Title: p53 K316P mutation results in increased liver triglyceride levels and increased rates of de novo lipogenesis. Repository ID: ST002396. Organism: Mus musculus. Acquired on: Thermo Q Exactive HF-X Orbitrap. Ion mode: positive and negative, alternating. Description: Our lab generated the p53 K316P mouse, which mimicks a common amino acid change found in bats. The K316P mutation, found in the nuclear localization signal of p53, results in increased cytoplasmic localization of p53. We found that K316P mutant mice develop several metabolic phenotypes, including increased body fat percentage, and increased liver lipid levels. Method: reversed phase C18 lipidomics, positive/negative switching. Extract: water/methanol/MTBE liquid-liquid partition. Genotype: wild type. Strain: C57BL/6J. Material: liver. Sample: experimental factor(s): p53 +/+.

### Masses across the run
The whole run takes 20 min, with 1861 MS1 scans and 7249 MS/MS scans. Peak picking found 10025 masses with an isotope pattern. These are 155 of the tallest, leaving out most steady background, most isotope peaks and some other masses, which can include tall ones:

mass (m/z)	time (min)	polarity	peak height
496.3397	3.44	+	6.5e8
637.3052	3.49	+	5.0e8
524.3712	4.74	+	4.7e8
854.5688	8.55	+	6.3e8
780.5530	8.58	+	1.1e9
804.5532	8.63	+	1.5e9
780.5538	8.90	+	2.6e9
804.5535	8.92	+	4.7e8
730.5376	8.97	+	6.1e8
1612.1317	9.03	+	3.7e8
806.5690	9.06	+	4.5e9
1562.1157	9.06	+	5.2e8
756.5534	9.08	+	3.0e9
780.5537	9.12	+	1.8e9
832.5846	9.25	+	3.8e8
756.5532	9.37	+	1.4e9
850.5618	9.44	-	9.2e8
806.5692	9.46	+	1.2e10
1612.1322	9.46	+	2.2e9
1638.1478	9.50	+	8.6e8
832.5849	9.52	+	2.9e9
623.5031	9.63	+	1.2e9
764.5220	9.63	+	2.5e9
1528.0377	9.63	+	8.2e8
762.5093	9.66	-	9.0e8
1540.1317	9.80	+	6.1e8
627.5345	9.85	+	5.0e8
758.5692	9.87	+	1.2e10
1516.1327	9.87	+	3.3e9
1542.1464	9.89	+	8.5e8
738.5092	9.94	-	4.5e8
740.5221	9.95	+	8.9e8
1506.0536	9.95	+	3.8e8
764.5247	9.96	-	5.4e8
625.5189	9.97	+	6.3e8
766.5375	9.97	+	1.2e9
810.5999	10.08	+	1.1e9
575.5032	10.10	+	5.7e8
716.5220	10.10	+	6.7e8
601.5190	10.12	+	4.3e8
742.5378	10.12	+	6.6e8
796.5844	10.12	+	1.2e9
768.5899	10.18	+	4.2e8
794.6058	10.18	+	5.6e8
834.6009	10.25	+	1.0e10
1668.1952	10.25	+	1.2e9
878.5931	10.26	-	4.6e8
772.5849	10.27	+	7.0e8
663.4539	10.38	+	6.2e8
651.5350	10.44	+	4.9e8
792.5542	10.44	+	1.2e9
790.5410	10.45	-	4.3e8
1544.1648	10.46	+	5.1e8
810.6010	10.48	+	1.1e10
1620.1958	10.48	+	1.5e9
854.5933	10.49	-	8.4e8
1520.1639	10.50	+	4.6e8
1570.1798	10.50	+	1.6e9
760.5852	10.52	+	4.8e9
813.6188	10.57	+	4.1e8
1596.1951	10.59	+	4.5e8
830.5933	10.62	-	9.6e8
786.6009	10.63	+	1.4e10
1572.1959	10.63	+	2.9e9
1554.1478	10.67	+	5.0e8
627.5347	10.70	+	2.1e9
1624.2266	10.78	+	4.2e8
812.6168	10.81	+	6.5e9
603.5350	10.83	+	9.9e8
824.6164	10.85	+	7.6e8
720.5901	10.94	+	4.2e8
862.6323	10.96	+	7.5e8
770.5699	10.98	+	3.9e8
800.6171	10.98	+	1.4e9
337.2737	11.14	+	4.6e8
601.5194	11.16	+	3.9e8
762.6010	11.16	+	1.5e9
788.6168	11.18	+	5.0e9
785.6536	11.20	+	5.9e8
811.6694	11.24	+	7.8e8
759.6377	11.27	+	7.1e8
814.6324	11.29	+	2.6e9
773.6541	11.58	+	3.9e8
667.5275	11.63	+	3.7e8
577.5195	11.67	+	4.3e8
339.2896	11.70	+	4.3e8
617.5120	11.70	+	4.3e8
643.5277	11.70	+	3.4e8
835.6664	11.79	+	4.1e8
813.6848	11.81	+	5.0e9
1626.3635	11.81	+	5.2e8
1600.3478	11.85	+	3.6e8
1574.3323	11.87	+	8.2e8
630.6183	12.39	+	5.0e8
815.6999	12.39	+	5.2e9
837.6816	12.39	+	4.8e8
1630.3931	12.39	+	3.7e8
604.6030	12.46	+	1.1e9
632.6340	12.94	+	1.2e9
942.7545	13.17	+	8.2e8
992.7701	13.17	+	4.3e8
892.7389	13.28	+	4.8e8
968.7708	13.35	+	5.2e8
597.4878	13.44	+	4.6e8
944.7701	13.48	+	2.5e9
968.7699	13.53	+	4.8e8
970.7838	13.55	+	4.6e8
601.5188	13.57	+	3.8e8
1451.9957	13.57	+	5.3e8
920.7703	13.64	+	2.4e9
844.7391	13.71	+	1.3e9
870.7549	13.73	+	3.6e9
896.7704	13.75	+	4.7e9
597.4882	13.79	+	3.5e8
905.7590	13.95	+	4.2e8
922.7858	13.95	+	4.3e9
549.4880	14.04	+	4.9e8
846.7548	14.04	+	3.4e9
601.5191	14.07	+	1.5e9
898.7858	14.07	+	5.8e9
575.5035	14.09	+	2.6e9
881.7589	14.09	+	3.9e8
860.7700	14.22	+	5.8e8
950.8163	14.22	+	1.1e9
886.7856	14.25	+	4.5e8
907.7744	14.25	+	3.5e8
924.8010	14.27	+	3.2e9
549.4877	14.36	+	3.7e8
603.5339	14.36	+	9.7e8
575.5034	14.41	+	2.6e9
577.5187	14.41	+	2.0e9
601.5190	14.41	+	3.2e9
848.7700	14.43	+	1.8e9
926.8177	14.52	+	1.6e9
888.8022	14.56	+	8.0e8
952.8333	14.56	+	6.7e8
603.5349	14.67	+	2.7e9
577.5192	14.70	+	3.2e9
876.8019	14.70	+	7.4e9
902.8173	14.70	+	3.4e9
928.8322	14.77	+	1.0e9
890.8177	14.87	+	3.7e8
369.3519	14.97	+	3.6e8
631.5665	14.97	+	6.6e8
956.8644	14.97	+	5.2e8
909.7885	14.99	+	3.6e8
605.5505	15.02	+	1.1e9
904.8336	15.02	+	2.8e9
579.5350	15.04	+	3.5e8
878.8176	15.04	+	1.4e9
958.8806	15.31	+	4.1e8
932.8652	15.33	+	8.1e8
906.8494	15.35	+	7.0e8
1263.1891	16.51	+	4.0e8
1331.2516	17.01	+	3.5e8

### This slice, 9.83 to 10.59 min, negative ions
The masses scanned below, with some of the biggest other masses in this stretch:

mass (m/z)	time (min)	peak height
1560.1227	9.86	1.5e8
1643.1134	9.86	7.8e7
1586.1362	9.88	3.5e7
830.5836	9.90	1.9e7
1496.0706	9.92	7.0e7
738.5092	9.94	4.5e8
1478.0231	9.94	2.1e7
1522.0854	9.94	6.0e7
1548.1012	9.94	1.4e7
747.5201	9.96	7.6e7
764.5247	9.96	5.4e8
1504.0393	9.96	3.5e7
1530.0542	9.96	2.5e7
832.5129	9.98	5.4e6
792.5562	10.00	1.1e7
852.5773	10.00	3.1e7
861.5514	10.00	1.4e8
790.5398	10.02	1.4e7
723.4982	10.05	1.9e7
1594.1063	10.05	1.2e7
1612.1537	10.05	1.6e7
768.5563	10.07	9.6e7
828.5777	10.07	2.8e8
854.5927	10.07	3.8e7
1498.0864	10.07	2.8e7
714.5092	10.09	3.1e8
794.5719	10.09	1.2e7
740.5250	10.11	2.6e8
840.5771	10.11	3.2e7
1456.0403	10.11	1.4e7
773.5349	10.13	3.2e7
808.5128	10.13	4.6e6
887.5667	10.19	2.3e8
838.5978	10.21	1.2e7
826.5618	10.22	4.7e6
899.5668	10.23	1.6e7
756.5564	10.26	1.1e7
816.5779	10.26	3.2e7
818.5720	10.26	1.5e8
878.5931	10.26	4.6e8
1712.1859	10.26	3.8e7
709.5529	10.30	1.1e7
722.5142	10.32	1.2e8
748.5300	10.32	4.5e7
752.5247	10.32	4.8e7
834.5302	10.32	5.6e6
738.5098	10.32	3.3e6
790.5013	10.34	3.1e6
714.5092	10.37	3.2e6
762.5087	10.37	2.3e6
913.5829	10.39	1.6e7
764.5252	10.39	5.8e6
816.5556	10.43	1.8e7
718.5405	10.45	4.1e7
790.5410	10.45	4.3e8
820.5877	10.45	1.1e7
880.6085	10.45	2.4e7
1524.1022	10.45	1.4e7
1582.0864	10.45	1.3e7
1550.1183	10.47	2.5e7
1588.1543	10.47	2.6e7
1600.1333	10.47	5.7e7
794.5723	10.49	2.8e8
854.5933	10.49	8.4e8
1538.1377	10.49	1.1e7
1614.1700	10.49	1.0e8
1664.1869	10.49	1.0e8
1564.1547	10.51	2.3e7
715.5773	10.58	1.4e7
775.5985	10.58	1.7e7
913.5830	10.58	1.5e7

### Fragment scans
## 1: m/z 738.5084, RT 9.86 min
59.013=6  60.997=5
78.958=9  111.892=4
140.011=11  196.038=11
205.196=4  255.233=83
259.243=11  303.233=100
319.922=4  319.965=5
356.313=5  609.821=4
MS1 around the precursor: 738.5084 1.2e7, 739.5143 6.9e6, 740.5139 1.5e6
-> The fragments point to phosphatidylethanolamine: PE 16:0_20:4, C41H74NO8P, [M-H]-.
Peaks: 303.233 = C20H31O2- | 196.038 = C5H11NO5P-

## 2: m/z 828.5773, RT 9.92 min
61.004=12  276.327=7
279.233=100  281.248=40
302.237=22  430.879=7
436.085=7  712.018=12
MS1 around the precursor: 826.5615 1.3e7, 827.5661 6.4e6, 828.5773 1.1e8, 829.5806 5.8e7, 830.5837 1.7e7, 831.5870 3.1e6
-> Probably PC 36:3, C44H82NO8P, as [M+HCOO]-. Confidence 0.88.
Peaks: 281.248 = C18H33O2- | 279.233 = C18H31O2-

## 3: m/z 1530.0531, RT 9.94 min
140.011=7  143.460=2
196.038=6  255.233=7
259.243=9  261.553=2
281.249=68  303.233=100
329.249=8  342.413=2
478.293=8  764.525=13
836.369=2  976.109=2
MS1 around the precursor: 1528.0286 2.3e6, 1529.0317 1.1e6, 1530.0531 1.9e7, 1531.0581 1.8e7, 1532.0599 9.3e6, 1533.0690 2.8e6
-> Lipid PE 38:5 (C43H76NO8P, [2M-H]-); chains and positions are not fixed. This ion alone may not settle the call. Confidence 0.92.
Peaks: 303.233 = C20H31O2- | 281.249 = C18H33O2- | 259.243 = C19H31- | 255.233 = C16H31O2- | 196.038 = C5H11NO5P-

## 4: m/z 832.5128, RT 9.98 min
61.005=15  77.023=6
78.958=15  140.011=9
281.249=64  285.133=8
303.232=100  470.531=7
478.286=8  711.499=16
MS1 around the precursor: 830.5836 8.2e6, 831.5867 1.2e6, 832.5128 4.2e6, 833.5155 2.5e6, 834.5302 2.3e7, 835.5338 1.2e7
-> Elutes with scan 3, and the two masses fit one molecule, C43H76NO8P, as [2M-H]- there and [M-H+HCOONa]- here. Probably PE 38:5, C43H76NO8P, as [M-H+HCOONa]-. This ion alone may not settle the call. Confidence 0.87.
Peaks: 303.232 = C18H32NaO2- | 285.133 = C12H22NaO6- | 281.249 = C18H33O2-

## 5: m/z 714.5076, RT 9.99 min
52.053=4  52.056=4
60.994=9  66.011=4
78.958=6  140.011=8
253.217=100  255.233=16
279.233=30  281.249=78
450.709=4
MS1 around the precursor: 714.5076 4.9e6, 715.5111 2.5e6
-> Level 3: PE 16:1_18:1 | C39H74NO8P | [M-H]-. Chain lengths come from the fragments; sn-positions and double-bond positions are open.
Peaks: 281.249 = C18H33O2- | 279.233 = C18H31O2- | 255.233 = C16H31O2- | 253.217 = C16H29O2-

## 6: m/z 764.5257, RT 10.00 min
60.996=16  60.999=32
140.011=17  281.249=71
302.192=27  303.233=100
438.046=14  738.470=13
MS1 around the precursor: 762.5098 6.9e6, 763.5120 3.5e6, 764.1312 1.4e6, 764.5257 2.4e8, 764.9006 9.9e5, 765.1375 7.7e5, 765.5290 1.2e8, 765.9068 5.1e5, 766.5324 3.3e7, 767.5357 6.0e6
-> C43H75NO8P-; most likely C43H76NO8P as [M-H]-. No structure assigned. This scan alone may not settle the call. Confidence 0.92.
Peaks: 303.233 = C20H31O2- | 302.192 = C22H24N- | 281.249 = C18H33O2-

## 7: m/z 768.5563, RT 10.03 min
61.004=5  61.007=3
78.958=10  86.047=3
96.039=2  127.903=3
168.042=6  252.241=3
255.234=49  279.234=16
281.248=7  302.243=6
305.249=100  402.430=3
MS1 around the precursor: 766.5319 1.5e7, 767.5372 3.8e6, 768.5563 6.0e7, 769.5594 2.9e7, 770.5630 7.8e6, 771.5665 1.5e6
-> Lipid PE 38:3 (C43H80NO8P, [M-H]-); chains and positions are not fixed. This scan alone may not settle the call. Confidence 0.90.
Peaks: 305.249 = C20H33O2- | 279.234 = C18H31O2- | 255.234 = C16H31O2-

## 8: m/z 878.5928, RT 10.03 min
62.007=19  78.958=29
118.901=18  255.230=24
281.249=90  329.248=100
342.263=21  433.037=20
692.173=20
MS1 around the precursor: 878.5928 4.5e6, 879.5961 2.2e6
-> Ion formula C49H85NO10P-; adduct and structure open. This scan alone may not settle the call.

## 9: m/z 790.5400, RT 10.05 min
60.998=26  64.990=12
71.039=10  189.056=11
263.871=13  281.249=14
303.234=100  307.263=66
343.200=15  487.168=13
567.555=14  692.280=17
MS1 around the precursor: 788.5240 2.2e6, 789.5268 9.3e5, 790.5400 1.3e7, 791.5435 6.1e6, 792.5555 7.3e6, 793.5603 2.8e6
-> Ion formula C45H77NO8P-; adduct and structure open. This scan alone may not settle the call.

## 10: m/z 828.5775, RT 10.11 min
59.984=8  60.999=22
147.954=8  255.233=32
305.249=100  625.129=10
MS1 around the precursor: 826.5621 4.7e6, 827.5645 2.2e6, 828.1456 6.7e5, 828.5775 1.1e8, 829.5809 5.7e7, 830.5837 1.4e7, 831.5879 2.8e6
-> C45H83NO10P-; most likely C44H82NO8P as [M+HCOO]-. No structure assigned. Confidence 0.82.
Peaks: 305.249 = C20H33O2- | 255.233 = C16H31O2-

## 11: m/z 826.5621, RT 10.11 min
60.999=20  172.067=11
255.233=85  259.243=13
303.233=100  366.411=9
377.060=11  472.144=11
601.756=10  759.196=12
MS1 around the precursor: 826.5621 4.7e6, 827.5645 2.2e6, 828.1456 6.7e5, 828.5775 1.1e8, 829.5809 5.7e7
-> Ion formula C45H81NO10P-; adduct and structure open. Confidence 0.96. Class: Glycerophospholipids.
Peaks: 366.411 = C25H52N- | 303.233 = C20H31O2- | 255.233 = C16H31O2-

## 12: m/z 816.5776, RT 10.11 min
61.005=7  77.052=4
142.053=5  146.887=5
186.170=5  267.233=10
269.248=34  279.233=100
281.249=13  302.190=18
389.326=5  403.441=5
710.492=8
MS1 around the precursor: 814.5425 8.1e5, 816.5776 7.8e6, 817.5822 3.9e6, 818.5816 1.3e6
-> Best ion formula, uncertain: C44H83NO10P-.
Peaks: 302.190 = C15H29NO3P- | 281.249 = C18H33O2- | 279.233 = C18H31O2- | 267.233 = C17H31O2-

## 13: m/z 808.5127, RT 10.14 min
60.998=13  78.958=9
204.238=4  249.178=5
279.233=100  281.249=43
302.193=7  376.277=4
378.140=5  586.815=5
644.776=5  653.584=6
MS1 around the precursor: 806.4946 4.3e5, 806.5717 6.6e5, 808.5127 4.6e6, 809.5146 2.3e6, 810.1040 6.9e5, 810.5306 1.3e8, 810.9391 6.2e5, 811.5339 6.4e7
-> Best ion formula, uncertain: C44H75NO10P-. Confidence 0.73. Class: Glycerophospholipids.
Peaks: 302.193 = C22H24N- | 281.249 = C18H33O2- | 279.233 = C18H31O2-

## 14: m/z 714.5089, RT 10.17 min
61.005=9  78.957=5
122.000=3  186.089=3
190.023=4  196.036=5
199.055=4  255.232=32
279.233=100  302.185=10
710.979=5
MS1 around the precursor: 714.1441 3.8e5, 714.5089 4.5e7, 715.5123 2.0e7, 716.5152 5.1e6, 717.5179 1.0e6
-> A weak lead: PE 34:2, C39H74NO8P, [M-H]-. This scan alone may not settle the call. Confidence 0.67.
Peaks: 279.233 = C18H31O2-

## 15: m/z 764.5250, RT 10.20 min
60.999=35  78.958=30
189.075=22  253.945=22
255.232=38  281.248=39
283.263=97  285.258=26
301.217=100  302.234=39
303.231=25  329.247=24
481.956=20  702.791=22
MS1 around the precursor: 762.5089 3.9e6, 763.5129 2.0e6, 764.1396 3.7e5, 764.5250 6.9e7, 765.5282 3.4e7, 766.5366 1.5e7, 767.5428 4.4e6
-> Lipid PE 38:5 (C43H76NO8P, [M-H]-); chains and positions are not fixed.

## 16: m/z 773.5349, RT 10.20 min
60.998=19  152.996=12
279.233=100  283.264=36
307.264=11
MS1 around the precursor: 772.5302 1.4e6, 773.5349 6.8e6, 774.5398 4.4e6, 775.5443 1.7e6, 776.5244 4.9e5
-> [M-H]- of PG 18:0_18:2, C42H79O10P (rule-based lipid annotation). Double-bond positions are not determined.
Peaks: 307.264 = C20H35O2- | 283.264 = C18H35O2- | 279.233 = C18H31O2- | 152.996 = C3H6O5P-

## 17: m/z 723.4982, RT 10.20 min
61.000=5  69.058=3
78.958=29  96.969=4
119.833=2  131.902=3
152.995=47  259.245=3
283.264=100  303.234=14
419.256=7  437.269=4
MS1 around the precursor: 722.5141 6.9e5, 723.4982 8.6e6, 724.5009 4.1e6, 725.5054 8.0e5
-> Lipid: PA 18:0_20:4 (C41H73O8P, [M-H]-).
Peaks: 303.234 = C20H31O2- | 283.264 = C18H35O2-

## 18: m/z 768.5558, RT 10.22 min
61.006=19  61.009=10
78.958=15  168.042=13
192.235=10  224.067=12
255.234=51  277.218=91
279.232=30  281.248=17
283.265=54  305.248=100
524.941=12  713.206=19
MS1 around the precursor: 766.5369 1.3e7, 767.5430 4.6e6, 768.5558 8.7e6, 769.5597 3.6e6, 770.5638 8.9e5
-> C43H79NO8P-; most likely C43H80NO8P as [M-H]-. No structure assigned. This scan alone may not settle the call. Confidence 0.92.
Chance of each structure for C43H80NO8P [M-H]-: PE-NMe2(16:0/20:3(5Z,8Z,11Z)), CCCCCCCCC=CCC=CCC=CCCCC(=O)OC(COC(=O)CCCCCCCCCCCCCCC)COP(=O)(O)OCCN(C)C: 0.25 | PE-NMe2(20:3(8Z,11Z,14Z)/16:0), CCCCCC=CCC=CCC=CCCCCCCC(=O)OCC(COP(=O)(O)OCCN(C)C)OC(=O)CCCCCCCCCCCCCCC: 0.11 | PE-NMe2(18:3(6Z,9Z,12Z)/18:0), CCCCCC=CCC=CCC=CCCCCC(=O)OCC(COP(=O)(O)OCCN(C)C)OC(=O)CCCCCCCCCCCCCCCCC: 0.04 | none of these: 0.60
Peaks: 305.248 = C20H33O2- | 283.265 = C18H35O2- | 277.218 = C18H29O2- | 255.234 = C16H31O2-

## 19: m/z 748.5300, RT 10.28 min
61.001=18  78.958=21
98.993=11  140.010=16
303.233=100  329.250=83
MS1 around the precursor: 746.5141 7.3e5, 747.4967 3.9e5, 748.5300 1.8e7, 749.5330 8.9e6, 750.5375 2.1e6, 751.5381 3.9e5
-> C43H75NO7P-; most likely C43H76NO7P as [M-H]-. No structure assigned. Confidence 0.97.
Peaks: 329.250 = C22H33O2- | 303.233 = C20H31O2-

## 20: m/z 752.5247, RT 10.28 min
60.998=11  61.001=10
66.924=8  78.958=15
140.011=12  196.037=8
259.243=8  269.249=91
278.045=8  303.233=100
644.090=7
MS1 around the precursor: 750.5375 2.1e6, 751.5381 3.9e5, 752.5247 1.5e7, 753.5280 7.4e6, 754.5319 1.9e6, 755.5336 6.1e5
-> [M-H]- of PE 17:0_20:4, C42H76NO8P (rule-based lipid annotation).
Peaks: 303.233 = C20H31O2- | 278.045 = C9H13NO7P- | 269.249 = C17H33O2-

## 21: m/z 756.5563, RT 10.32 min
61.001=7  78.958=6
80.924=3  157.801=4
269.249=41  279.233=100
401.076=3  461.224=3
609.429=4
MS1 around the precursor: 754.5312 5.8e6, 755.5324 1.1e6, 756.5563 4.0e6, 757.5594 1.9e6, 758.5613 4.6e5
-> Ion formula C42H79NO8P-; adduct and structure open. Confidence 0.99. Class: Glycerophospholipids.
Peaks: 609.429 = C35H62O6P- | 279.233 = C18H31O2- | 269.249 = C17H33O2-

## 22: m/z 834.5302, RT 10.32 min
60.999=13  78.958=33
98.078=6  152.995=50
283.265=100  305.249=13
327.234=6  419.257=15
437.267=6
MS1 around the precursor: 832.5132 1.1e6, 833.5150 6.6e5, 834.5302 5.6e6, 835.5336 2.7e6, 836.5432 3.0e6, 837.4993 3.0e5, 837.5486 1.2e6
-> Ion formula C46H77NO10P-; adduct and structure open. Confidence 0.98. Class: Glycerophospholipids.
Peaks: 437.267 = C21H42O7P- | 419.257 = C21H40O6P- | 327.234 = C22H31O2- | 305.249 = C20H33O2- | 283.265 = C18H35O2-

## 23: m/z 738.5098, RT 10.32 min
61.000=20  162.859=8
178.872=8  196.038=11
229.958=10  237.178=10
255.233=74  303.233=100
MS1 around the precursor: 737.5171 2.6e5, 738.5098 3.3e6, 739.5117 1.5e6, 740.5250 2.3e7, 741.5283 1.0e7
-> Fragments are those of a phosphatidylethanolamine. Mass fits PE 16:0_20:4, C41H74NO8P, as [M-H]-. Double-bond positions are not determined.
Peaks: 303.233 = C20H31O2- | 255.233 = C16H31O2- | 196.038 = C5H11NO5P-

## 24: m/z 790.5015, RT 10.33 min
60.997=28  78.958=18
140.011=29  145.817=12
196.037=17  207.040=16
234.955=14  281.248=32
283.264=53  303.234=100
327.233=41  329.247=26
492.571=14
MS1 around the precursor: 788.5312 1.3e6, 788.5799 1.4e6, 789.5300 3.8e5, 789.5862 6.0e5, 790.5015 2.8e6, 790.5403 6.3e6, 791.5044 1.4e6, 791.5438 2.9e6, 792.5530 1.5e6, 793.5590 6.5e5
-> Lipid PE O-36:5 (C41H74NO7P, [M-H+HCOONa]-); chains and positions are not fixed. This ion alone may not settle the call. Confidence 0.91.
Peaks: 329.247 = C20H34NaO2- | 303.234 = C20H31O2- | 281.248 = C16H34NaO2- | 196.037 = C3H12NNaO5P-

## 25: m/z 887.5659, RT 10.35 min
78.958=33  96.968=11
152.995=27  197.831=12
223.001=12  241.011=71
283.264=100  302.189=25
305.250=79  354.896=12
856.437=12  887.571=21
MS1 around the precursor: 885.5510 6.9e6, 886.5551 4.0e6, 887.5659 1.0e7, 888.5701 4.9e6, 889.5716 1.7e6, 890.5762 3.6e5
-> Ion formula C47H84O13P-; adduct and structure open. This scan alone may not settle the call.

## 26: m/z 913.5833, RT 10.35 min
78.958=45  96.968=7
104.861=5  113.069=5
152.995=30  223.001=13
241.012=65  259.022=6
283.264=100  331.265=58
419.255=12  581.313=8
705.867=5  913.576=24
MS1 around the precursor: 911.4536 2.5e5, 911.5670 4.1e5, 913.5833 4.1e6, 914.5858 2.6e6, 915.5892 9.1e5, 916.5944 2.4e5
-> Level 3: PI 18:0_22:4 | C49H87O13P | [M-H]-.
Peaks: 913.576 = C49H86O13P- (precursor) | 581.313 = C27H50O11P- | 331.265 = C22H35O2- | 283.264 = C18H35O2-

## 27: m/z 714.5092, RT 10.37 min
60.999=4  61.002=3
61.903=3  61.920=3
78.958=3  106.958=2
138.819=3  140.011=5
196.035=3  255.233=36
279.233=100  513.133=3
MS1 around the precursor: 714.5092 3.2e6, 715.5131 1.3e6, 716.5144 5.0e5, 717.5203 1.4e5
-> Fragments are those of a phosphatidylethanolamine. Mass fits PE 16:0_18:2, C39H74NO8P, as [M-H]-.
Peaks: 279.233 = C18H31O2- | 140.011 = C2H7NO4P-

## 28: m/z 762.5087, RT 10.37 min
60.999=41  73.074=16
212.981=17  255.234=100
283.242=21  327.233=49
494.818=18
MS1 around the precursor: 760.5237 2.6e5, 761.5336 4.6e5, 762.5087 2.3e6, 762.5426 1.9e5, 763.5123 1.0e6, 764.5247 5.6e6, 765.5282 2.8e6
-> Lipid PE 38:6 (C43H74NO8P, [M-H]-); chains and positions are not fixed. Confidence 0.94.
Peaks: 255.234 = C16H31O2- | 212.981 = C4H6O8P-

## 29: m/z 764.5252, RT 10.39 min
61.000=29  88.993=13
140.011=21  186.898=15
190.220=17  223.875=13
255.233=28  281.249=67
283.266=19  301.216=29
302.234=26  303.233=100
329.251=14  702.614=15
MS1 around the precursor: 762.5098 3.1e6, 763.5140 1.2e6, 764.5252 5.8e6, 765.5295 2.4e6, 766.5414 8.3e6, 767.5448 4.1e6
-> phosphatidylethanolamine; PE 18:1_20:4; C43H76NO8P; [M-H]-. Chain lengths come from the fragments; sn-positions and double-bond positions are open.
Peaks: 303.233 = C20H31O2- | 302.234 = C16H32NO4- | 283.266 = C18H35O2- | 281.249 = C18H33O2- | 255.233 = C16H31O2- | 140.011 = C6H4O4-•

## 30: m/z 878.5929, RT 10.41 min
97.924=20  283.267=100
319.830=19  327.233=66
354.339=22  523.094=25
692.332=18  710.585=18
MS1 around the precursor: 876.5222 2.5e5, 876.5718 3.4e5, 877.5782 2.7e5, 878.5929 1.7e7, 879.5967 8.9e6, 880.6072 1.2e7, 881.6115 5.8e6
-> Best ion formula, uncertain: C49H85NO10P-.

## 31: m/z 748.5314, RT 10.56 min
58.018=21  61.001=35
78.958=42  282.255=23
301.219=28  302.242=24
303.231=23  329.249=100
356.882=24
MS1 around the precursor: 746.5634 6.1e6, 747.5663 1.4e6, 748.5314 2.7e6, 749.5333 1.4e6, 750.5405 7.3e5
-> A weak lead: PE O-38:6, C43H76NO7P, [M-H]-.

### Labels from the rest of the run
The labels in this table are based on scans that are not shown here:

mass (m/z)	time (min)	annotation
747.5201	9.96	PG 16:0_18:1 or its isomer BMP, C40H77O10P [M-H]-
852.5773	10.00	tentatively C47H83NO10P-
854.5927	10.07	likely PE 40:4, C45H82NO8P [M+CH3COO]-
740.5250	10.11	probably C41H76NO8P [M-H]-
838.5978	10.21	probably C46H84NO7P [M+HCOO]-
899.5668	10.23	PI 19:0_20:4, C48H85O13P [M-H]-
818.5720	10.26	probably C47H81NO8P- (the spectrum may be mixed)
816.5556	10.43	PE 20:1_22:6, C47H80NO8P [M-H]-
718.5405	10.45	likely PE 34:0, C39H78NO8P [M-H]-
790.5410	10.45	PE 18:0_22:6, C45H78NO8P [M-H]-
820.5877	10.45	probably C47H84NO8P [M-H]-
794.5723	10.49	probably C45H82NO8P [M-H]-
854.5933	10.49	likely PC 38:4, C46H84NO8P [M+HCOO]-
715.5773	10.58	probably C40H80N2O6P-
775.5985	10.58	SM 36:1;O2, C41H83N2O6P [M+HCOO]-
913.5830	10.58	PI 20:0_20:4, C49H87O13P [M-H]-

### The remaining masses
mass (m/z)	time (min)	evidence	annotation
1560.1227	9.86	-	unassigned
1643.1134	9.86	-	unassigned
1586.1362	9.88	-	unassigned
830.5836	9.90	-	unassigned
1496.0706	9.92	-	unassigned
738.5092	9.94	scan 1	PE 16:0_20:4, C41H74NO8P [M-H]-
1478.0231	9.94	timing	probably [2M-H]- of the molecule that gives 738.5092 (PE 16:0_20:4)
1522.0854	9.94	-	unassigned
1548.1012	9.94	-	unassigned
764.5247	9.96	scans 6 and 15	likely PE 38:5, C43H76NO8P [M-H]-
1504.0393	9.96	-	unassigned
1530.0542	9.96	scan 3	likely PE 38:5, C43H76NO8P [2M-H]-
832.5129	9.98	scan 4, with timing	probably [M-H+HCOONa]- of the molecule that gives 764.5247 (likely PE 38:5)
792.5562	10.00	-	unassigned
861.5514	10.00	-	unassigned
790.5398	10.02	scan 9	probably C45H77NO8P-
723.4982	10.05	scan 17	PA 18:0_20:4, C41H73O8P [M-H]-
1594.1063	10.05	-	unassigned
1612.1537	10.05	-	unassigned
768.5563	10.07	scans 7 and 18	likely PE 38:3, C43H80NO8P [M-H]-
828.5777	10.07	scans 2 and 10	likely PC 36:3, C44H82NO8P [M+HCOO]-
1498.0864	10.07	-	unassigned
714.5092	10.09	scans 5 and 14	PE 16:1_18:1, C39H74NO8P [M-H]-
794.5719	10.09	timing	probably [M-H]- of the molecule that gives 854.5927 (likely PE 40:4)
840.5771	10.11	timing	probably [M+HCOO]- of the molecule that gives 854.5927 (likely PE 40:4)
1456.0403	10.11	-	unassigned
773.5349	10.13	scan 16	PG 18:0_18:2 or its isomer BMP, C42H79O10P [M-H]-
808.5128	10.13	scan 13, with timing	tentatively C44H75NO10P-, though it may just be [M-H+HCOONa]- of the molecule that gives 740.5250 (C41H76NO8P)
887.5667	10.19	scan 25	probably C47H84O13P-
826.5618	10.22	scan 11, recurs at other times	C45H81NO10P- (perhaps background, or a peak's tail)
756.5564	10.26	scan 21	C42H79NO8P-
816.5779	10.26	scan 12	tentatively C44H83NO10P-
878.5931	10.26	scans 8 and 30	probably C49H85NO10P-
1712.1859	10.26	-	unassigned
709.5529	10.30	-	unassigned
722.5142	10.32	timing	probably [M-H]- of the molecule that gives 790.5013 (likely PE O-36:5)
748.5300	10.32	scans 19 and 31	tentatively PE O-38:6, C43H76NO7P [M-H]-
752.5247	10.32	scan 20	PE 17:0_20:4, C42H76NO8P [M-H]-
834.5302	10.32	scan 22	C46H77NO10P-
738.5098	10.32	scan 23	PE 16:0_20:4, C41H74NO8P [M-H]-
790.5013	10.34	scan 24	likely PE O-36:5, C41H74NO7P [M-H+HCOONa]-
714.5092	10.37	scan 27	PE 16:0_18:2, C39H74NO8P [M-H]-
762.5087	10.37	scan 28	PE 38:6, C43H74NO8P [M-H]-
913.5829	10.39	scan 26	PI 18:0_22:4, C49H87O13P [M-H]-
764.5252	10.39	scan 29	PE 18:1_20:4, C43H76NO8P [M-H]-
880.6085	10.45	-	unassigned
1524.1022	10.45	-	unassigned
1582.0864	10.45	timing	probably [2M-H]- of the molecule that gives 790.5410 (PE 18:0_22:6)
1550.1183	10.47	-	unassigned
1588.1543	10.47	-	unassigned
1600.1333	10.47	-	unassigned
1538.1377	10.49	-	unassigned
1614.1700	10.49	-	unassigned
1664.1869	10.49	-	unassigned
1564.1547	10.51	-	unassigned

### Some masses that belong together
- At 9.94 min, 2 masses probably come from one molecule, PE 16:0_20:4 (C41H74NO8P): 738.5092 [M-H]- and 1478.0231 [2M-H]-.
- At 9.96 min, 2 masses probably come from one molecule, likely PE 38:5 (C43H76NO8P): 764.5247 [M-H]- and 832.5129 [M-H+HCOONa]-.
- At 10.07 min, 3 masses probably come from one molecule, likely PE 40:4 (C45H82NO8P): 854.5927 [M+CH3COO]-, 794.5719 [M-H]- and 840.5771 [M+HCOO]-.
- At 10.34 min, 2 masses probably come from one molecule, likely PE O-36:5 (C41H74NO7P): 790.5013 [M-H+HCOONa]- and 722.5142 [M-H]-.
- At 10.45 min, 2 masses probably come from one molecule, PE 18:0_22:6 (C45H78NO8P): 790.5410 [M-H]- and 1582.0864 [2M-H]-.